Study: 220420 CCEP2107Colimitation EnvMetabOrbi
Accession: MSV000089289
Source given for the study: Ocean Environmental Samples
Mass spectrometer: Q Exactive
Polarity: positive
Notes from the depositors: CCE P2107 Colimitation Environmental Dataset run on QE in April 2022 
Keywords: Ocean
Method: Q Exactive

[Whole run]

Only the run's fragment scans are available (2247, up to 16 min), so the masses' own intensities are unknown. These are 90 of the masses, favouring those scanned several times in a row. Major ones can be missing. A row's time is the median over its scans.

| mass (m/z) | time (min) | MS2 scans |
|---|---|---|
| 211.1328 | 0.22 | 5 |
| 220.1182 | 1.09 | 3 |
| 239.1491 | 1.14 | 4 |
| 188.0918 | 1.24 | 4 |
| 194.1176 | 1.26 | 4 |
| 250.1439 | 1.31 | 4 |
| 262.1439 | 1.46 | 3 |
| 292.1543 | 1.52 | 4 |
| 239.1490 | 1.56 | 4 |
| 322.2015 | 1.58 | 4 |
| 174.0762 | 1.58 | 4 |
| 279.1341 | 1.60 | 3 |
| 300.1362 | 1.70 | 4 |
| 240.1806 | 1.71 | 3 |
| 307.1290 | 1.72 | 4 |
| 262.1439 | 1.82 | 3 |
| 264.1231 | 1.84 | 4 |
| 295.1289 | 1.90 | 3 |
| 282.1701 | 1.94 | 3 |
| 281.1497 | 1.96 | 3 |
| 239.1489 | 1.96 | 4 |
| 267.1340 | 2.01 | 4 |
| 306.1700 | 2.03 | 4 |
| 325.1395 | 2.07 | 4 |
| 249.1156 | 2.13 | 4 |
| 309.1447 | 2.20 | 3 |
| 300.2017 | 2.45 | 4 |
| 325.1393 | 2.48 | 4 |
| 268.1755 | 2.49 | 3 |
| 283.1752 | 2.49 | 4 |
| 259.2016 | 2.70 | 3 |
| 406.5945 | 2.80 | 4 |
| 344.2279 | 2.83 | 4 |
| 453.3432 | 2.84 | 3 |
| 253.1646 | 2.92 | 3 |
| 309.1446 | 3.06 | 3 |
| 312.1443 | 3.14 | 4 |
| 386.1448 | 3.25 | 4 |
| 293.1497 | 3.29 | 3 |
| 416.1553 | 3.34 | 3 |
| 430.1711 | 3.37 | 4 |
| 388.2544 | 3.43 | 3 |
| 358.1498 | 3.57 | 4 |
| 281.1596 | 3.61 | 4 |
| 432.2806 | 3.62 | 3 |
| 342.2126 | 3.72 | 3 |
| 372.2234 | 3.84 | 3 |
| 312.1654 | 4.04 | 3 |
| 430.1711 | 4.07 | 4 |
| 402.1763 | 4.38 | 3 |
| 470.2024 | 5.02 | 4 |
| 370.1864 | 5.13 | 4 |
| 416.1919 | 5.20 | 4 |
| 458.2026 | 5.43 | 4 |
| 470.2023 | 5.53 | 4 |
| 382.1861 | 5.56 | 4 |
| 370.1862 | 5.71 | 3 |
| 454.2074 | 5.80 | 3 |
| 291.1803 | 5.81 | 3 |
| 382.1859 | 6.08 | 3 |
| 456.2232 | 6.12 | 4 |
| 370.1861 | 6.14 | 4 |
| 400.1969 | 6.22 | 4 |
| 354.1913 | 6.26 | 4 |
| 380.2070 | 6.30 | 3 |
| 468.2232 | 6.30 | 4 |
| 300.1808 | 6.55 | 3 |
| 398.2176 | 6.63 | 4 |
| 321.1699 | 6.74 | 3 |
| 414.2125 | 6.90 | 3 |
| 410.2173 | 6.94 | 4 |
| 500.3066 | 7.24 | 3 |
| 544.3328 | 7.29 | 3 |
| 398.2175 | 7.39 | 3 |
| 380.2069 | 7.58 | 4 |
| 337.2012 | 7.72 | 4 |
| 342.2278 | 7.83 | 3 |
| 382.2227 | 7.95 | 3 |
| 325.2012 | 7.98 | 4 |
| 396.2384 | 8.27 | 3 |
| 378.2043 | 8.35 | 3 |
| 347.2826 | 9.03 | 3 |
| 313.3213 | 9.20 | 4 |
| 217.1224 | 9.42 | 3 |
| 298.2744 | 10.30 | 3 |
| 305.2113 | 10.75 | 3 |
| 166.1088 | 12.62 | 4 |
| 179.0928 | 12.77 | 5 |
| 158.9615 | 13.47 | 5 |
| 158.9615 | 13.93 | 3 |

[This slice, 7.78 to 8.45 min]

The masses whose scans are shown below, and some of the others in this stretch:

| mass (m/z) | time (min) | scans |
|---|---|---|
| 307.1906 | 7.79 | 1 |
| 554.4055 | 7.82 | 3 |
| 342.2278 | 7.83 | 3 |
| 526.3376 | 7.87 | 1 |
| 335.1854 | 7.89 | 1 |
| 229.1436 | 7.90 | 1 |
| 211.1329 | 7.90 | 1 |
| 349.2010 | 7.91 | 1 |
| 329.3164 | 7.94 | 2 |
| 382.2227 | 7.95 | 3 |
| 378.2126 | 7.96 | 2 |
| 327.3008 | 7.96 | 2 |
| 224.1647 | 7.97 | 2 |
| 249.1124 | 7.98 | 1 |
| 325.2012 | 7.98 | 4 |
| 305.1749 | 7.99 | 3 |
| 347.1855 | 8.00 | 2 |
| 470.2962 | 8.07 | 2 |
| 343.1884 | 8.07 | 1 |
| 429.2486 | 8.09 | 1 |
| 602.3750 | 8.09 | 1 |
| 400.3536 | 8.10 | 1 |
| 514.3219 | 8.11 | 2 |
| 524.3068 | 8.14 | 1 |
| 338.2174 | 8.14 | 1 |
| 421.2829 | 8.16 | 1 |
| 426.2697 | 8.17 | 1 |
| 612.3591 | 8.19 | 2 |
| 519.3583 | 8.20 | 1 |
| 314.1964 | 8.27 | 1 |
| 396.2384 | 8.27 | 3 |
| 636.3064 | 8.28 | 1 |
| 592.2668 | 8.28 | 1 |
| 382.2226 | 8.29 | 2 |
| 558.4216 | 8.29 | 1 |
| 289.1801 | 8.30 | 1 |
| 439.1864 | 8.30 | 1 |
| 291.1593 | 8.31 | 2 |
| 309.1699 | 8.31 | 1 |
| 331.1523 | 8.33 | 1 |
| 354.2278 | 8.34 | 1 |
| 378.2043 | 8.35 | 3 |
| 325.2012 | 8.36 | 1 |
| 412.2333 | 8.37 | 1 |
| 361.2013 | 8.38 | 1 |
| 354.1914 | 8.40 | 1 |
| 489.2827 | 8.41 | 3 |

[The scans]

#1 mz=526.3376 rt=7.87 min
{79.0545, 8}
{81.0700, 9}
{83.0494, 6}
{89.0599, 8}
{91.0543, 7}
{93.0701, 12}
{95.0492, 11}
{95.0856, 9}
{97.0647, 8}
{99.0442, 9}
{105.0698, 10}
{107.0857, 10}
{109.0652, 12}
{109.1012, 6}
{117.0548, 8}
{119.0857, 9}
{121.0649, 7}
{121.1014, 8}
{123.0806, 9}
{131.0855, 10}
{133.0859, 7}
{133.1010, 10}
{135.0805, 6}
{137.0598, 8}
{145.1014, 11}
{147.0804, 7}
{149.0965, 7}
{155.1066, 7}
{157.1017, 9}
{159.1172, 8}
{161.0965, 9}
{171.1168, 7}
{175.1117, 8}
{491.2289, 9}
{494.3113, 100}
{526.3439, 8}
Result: Neutral losses: CH4O to 494.3113. Tentative composition C28H48NO8+.

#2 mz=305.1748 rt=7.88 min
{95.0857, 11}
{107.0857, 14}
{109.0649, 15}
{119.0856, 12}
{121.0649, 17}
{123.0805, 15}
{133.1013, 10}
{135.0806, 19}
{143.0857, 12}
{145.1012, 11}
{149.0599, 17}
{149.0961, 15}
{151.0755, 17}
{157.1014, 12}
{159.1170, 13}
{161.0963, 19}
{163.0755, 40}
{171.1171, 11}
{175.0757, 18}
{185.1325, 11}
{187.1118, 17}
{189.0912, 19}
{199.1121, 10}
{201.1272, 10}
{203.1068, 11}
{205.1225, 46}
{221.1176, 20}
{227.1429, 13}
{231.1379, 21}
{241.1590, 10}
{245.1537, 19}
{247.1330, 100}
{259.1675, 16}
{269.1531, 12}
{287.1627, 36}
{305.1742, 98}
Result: Ion formula C18H25O4+; adduct and structure open.

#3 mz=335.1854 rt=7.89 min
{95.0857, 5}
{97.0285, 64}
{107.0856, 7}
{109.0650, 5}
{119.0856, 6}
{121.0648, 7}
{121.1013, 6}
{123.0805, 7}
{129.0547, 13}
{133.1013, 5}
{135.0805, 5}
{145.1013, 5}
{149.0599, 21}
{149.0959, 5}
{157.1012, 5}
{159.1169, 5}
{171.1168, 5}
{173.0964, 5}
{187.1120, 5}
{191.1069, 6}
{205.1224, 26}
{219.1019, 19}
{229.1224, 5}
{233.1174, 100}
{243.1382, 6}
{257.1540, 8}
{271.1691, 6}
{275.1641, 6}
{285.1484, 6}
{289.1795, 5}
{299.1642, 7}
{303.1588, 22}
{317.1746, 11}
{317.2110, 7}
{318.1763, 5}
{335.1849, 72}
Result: Ion formula C19H27O5+; adduct and structure open.

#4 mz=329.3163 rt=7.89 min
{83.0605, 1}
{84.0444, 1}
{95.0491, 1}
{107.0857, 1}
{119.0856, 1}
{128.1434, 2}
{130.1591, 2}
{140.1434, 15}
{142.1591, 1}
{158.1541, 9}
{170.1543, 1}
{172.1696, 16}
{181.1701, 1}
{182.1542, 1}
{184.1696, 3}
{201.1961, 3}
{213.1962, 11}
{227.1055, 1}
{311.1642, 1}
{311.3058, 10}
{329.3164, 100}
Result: Likely formula C19H40N2O2 ([M+H]+, ion C19H41N2O2+). Likely class: Carboxylic acids and derivatives.
Structure candidates for C19H40N2O2 [M+H]+, most likely first: CCCCCCCCNC(=O)CCNCCC(O)CCCCC (in silico): 0.11 | none of these: 0.89

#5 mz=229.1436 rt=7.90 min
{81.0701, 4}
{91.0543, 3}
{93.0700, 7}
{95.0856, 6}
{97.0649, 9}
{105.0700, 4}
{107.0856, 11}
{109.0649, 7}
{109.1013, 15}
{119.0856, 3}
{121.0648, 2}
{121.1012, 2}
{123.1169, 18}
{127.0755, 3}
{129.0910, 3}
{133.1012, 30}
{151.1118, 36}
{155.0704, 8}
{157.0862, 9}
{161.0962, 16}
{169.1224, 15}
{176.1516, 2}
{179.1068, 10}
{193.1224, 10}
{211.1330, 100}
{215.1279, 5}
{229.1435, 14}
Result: Likely formula C12H20O4 ([M+H]+, ion C12H21O4+).

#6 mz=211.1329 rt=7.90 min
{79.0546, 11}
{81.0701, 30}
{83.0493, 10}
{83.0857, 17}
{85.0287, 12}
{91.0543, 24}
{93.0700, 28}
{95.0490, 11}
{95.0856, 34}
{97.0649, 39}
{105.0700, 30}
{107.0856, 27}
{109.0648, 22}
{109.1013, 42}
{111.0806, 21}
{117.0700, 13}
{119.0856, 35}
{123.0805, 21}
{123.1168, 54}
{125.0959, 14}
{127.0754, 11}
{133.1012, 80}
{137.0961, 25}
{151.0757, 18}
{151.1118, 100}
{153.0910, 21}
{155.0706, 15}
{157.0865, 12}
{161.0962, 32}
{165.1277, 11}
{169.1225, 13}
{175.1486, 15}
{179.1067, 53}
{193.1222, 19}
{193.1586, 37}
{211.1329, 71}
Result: Appears at about the same time as scan 5, and together they fit one molecule, C12H20O4, as [M+H]+ there and [M+H-H2O]+ here. The ion is then C12H19O3+.

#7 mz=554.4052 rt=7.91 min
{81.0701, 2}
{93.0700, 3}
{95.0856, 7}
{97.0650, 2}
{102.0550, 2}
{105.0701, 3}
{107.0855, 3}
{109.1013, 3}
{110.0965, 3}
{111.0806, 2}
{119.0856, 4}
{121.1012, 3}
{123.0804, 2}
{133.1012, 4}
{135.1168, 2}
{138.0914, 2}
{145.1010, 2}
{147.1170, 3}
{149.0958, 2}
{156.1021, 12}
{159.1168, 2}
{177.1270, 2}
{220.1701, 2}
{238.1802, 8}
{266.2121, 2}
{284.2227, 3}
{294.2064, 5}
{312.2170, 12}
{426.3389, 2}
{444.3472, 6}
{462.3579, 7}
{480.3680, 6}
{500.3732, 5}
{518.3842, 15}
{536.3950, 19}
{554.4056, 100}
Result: Likely formula C31H55NO7 ([M+H]+, ion C31H56NO7+).

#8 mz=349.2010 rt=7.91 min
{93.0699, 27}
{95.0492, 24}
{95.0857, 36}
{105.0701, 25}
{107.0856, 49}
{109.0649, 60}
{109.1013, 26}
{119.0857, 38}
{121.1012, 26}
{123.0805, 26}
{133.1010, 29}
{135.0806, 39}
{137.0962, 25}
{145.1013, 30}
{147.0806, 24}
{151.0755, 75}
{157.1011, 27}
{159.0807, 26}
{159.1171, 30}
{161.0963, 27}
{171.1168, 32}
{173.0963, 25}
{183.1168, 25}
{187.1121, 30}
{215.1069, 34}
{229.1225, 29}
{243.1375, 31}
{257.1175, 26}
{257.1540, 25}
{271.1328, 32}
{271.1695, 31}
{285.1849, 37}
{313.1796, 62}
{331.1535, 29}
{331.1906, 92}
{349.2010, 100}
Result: Ion formula C20H29O5+; adduct and structure open.

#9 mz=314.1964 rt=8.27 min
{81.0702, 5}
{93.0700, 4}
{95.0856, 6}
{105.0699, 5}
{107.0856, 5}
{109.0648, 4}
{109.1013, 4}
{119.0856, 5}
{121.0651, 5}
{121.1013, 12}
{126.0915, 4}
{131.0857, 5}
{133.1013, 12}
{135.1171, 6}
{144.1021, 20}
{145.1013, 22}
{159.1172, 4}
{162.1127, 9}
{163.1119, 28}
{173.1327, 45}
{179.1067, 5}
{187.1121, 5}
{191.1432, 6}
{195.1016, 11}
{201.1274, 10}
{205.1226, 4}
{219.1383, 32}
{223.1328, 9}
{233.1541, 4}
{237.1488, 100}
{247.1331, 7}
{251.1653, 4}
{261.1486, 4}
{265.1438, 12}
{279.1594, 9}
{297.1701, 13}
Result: Ion formula C16H28NO5+; adduct and structure open.

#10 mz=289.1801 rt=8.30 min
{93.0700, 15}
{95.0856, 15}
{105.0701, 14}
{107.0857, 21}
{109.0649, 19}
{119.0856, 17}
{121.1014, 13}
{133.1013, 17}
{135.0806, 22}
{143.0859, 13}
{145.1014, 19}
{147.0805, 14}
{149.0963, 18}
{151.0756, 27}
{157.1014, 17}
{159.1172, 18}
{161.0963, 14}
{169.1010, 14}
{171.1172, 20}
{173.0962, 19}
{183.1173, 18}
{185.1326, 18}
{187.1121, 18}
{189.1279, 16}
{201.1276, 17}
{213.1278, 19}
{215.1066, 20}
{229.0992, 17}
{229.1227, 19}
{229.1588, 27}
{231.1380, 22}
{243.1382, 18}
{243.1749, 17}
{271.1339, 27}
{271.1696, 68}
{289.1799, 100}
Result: Ion formula C18H25O3+; adduct and structure open.

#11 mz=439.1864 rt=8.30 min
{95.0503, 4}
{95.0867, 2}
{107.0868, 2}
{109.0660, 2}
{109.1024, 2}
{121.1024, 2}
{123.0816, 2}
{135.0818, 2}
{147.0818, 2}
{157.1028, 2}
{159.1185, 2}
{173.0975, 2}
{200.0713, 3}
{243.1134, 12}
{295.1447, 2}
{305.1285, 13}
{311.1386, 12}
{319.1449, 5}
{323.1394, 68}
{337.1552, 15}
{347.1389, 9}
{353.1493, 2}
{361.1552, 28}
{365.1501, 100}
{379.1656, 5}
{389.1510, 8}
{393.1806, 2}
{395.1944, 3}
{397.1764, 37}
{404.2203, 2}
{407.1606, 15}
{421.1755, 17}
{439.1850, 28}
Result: Likely formula C24H26N2O6 ([M+H]+, ion C24H27N2O6+).

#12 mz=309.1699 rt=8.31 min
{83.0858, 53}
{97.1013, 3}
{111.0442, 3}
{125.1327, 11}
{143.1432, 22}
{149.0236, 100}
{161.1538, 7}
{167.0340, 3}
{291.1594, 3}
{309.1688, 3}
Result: Ion formula C17H25O5+; adduct and structure open.

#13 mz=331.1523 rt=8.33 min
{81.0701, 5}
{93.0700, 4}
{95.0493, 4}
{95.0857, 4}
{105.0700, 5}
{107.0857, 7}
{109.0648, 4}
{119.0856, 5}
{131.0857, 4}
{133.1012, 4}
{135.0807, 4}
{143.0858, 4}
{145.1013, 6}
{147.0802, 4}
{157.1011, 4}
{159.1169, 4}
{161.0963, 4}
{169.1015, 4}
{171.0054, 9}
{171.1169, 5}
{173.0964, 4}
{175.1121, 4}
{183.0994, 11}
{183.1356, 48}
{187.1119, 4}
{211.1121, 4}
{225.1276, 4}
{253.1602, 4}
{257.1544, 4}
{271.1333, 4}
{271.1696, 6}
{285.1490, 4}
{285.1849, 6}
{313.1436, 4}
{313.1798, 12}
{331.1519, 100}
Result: [M+Na]+ of C17H24O5; a weak lead is Mono-hydroxy-isononyl phthalate, CC(O)CCC(C)CCCOC(=O)c1ccccc1C(=O)O or something close to it.

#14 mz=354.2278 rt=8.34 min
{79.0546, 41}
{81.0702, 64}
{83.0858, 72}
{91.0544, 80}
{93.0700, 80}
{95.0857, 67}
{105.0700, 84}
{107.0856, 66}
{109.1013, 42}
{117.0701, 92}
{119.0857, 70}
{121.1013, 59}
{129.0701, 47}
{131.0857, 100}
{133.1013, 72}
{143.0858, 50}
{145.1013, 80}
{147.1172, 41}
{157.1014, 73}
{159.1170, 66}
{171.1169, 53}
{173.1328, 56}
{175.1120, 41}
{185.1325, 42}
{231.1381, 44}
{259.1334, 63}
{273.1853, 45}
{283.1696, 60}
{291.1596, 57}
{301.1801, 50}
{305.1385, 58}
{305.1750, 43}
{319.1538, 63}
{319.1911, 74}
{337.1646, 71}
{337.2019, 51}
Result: Likely formula C19H28O5 ([M+NH4]+, ion C19H32NO5+).

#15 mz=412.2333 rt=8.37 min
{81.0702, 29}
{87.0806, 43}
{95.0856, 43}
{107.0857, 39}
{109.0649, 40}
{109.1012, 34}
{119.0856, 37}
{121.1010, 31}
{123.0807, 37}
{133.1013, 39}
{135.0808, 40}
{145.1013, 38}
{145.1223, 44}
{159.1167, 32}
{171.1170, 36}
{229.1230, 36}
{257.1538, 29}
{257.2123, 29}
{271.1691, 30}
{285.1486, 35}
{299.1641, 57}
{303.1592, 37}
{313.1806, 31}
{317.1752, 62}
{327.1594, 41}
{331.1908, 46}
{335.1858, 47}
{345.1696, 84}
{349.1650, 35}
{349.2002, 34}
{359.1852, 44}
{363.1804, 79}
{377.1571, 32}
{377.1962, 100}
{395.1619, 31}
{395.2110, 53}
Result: Likely formula C21H30O7 ([M+NH4]+, ion C21H34NO7+).

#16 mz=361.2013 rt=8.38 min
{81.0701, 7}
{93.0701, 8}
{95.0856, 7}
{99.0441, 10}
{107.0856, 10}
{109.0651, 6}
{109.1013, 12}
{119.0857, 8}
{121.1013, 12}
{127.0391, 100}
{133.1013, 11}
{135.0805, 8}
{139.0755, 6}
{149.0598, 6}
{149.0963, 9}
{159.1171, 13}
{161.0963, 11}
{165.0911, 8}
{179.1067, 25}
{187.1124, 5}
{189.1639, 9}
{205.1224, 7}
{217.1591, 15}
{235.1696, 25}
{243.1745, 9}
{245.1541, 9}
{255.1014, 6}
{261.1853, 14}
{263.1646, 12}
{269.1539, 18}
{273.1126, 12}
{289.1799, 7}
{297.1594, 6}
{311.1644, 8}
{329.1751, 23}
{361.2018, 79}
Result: Ion formula C21H29O5+; adduct and structure open.

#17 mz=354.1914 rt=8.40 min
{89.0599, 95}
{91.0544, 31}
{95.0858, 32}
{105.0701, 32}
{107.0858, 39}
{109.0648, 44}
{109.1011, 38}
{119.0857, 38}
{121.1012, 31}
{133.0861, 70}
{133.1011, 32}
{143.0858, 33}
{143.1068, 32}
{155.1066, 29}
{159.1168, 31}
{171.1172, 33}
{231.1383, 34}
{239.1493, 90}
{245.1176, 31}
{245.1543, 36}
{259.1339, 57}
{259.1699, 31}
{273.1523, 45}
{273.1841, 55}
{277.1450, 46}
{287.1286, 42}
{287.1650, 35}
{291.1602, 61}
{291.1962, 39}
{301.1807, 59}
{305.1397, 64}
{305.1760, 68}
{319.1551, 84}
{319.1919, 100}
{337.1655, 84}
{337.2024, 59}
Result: Neutral losses: NH3 to 337.1655, H2O + NH3 to 319.1551. Tentative composition C18H28NO6+.

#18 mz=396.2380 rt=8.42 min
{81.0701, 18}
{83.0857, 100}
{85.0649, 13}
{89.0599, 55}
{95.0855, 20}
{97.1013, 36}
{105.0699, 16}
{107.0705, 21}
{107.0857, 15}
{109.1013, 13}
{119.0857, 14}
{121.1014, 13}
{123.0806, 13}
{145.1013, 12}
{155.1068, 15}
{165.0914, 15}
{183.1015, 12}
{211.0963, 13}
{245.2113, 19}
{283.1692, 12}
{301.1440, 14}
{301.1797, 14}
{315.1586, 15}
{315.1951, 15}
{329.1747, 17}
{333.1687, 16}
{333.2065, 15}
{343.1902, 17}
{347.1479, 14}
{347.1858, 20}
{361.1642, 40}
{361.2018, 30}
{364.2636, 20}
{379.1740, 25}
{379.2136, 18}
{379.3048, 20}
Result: Likely formula C21H30O6 ([M+NH4]+, ion C21H34NO6+).

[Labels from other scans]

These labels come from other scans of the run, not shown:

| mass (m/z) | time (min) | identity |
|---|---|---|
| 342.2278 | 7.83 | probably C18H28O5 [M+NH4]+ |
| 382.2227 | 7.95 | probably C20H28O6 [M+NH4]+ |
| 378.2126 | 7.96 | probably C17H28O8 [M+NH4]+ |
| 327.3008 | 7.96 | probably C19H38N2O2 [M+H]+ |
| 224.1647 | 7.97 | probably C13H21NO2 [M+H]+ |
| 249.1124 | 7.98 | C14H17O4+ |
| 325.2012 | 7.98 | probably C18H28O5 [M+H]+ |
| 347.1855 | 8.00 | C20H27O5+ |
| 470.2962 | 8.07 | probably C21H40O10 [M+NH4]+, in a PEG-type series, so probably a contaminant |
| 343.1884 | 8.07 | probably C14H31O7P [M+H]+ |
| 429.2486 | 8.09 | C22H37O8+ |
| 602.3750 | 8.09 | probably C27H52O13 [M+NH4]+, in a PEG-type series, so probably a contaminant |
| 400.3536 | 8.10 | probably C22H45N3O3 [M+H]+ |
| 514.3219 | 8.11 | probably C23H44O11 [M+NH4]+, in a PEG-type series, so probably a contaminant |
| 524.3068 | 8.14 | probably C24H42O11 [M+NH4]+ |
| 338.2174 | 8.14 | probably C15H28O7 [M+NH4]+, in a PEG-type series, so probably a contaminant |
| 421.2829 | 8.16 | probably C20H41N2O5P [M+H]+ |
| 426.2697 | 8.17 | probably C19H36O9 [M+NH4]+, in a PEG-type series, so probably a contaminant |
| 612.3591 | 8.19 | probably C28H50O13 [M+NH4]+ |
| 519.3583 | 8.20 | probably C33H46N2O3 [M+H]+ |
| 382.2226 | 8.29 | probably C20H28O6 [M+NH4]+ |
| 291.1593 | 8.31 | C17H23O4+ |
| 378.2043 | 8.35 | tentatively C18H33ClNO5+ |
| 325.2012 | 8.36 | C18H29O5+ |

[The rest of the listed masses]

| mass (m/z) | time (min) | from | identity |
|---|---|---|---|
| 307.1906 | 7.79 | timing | probably [M+H-H2O]+ of the molecule that gives 342.2278 (C18H28O5) |
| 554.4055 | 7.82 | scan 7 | probably C31H55NO7 [M+H]+ |
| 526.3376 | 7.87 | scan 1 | tentatively C28H48NO8+ |
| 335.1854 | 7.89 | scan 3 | C19H27O5+ |
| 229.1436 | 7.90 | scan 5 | probably C12H20O4 [M+H]+ |
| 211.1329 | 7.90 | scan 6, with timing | probably [M+H-H2O]+ of the molecule that gives 229.1436 (C12H20O4) |
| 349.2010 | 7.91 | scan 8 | C20H29O5+ |
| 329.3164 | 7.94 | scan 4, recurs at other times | probably C19H40N2O2 [M+H]+ (perhaps background, or a peak's tail) |
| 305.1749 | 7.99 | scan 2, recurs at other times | C18H25O4+ (perhaps background, or a peak's tail) |
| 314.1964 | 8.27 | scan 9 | C16H28NO5+ |
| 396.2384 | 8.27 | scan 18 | probably C21H30O6 [M+NH4]+ |
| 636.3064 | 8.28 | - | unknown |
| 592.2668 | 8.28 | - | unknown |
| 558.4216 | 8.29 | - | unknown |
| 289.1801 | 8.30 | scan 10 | C18H25O3+ |
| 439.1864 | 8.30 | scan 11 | probably C24H26N2O6 [M+H]+ |
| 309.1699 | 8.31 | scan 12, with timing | probably [M+H]+ of the molecule that gives 331.1523 (tentatively Mono-hydroxy-isononyl phthalate or an isomer), usually a lab contaminant |
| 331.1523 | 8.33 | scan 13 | tentatively Mono-hydroxy-isononyl phthalate or an isomer, C17H24O5 [M+Na]+, usually a lab contaminant |
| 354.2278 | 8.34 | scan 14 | probably C19H28O5 [M+NH4]+ |
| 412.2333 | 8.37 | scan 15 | probably C21H30O7 [M+NH4]+ |
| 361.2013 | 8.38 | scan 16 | C21H29O5+ |
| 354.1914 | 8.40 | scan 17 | tentatively C18H28NO6+ |
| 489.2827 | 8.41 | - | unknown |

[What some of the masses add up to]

- At 7.83 min, 2 masses probably come from one molecule, C18H28O5: 342.2278 [M+NH4]+ and 307.1906 [M+H-H2O]+.
- At 7.90 min, 2 masses probably come from one molecule, C12H20O4: 229.1436 [M+H]+ and 211.1329 [M+H-H2O]+.
- At 8.33 min, 2 masses probably come from one molecule, tentatively Mono-hydroxy-isononyl phthalate or an isomer (C17H24O5), usually a lab contaminant: 331.1523 [M+Na]+ and 309.1699 [M+H]+.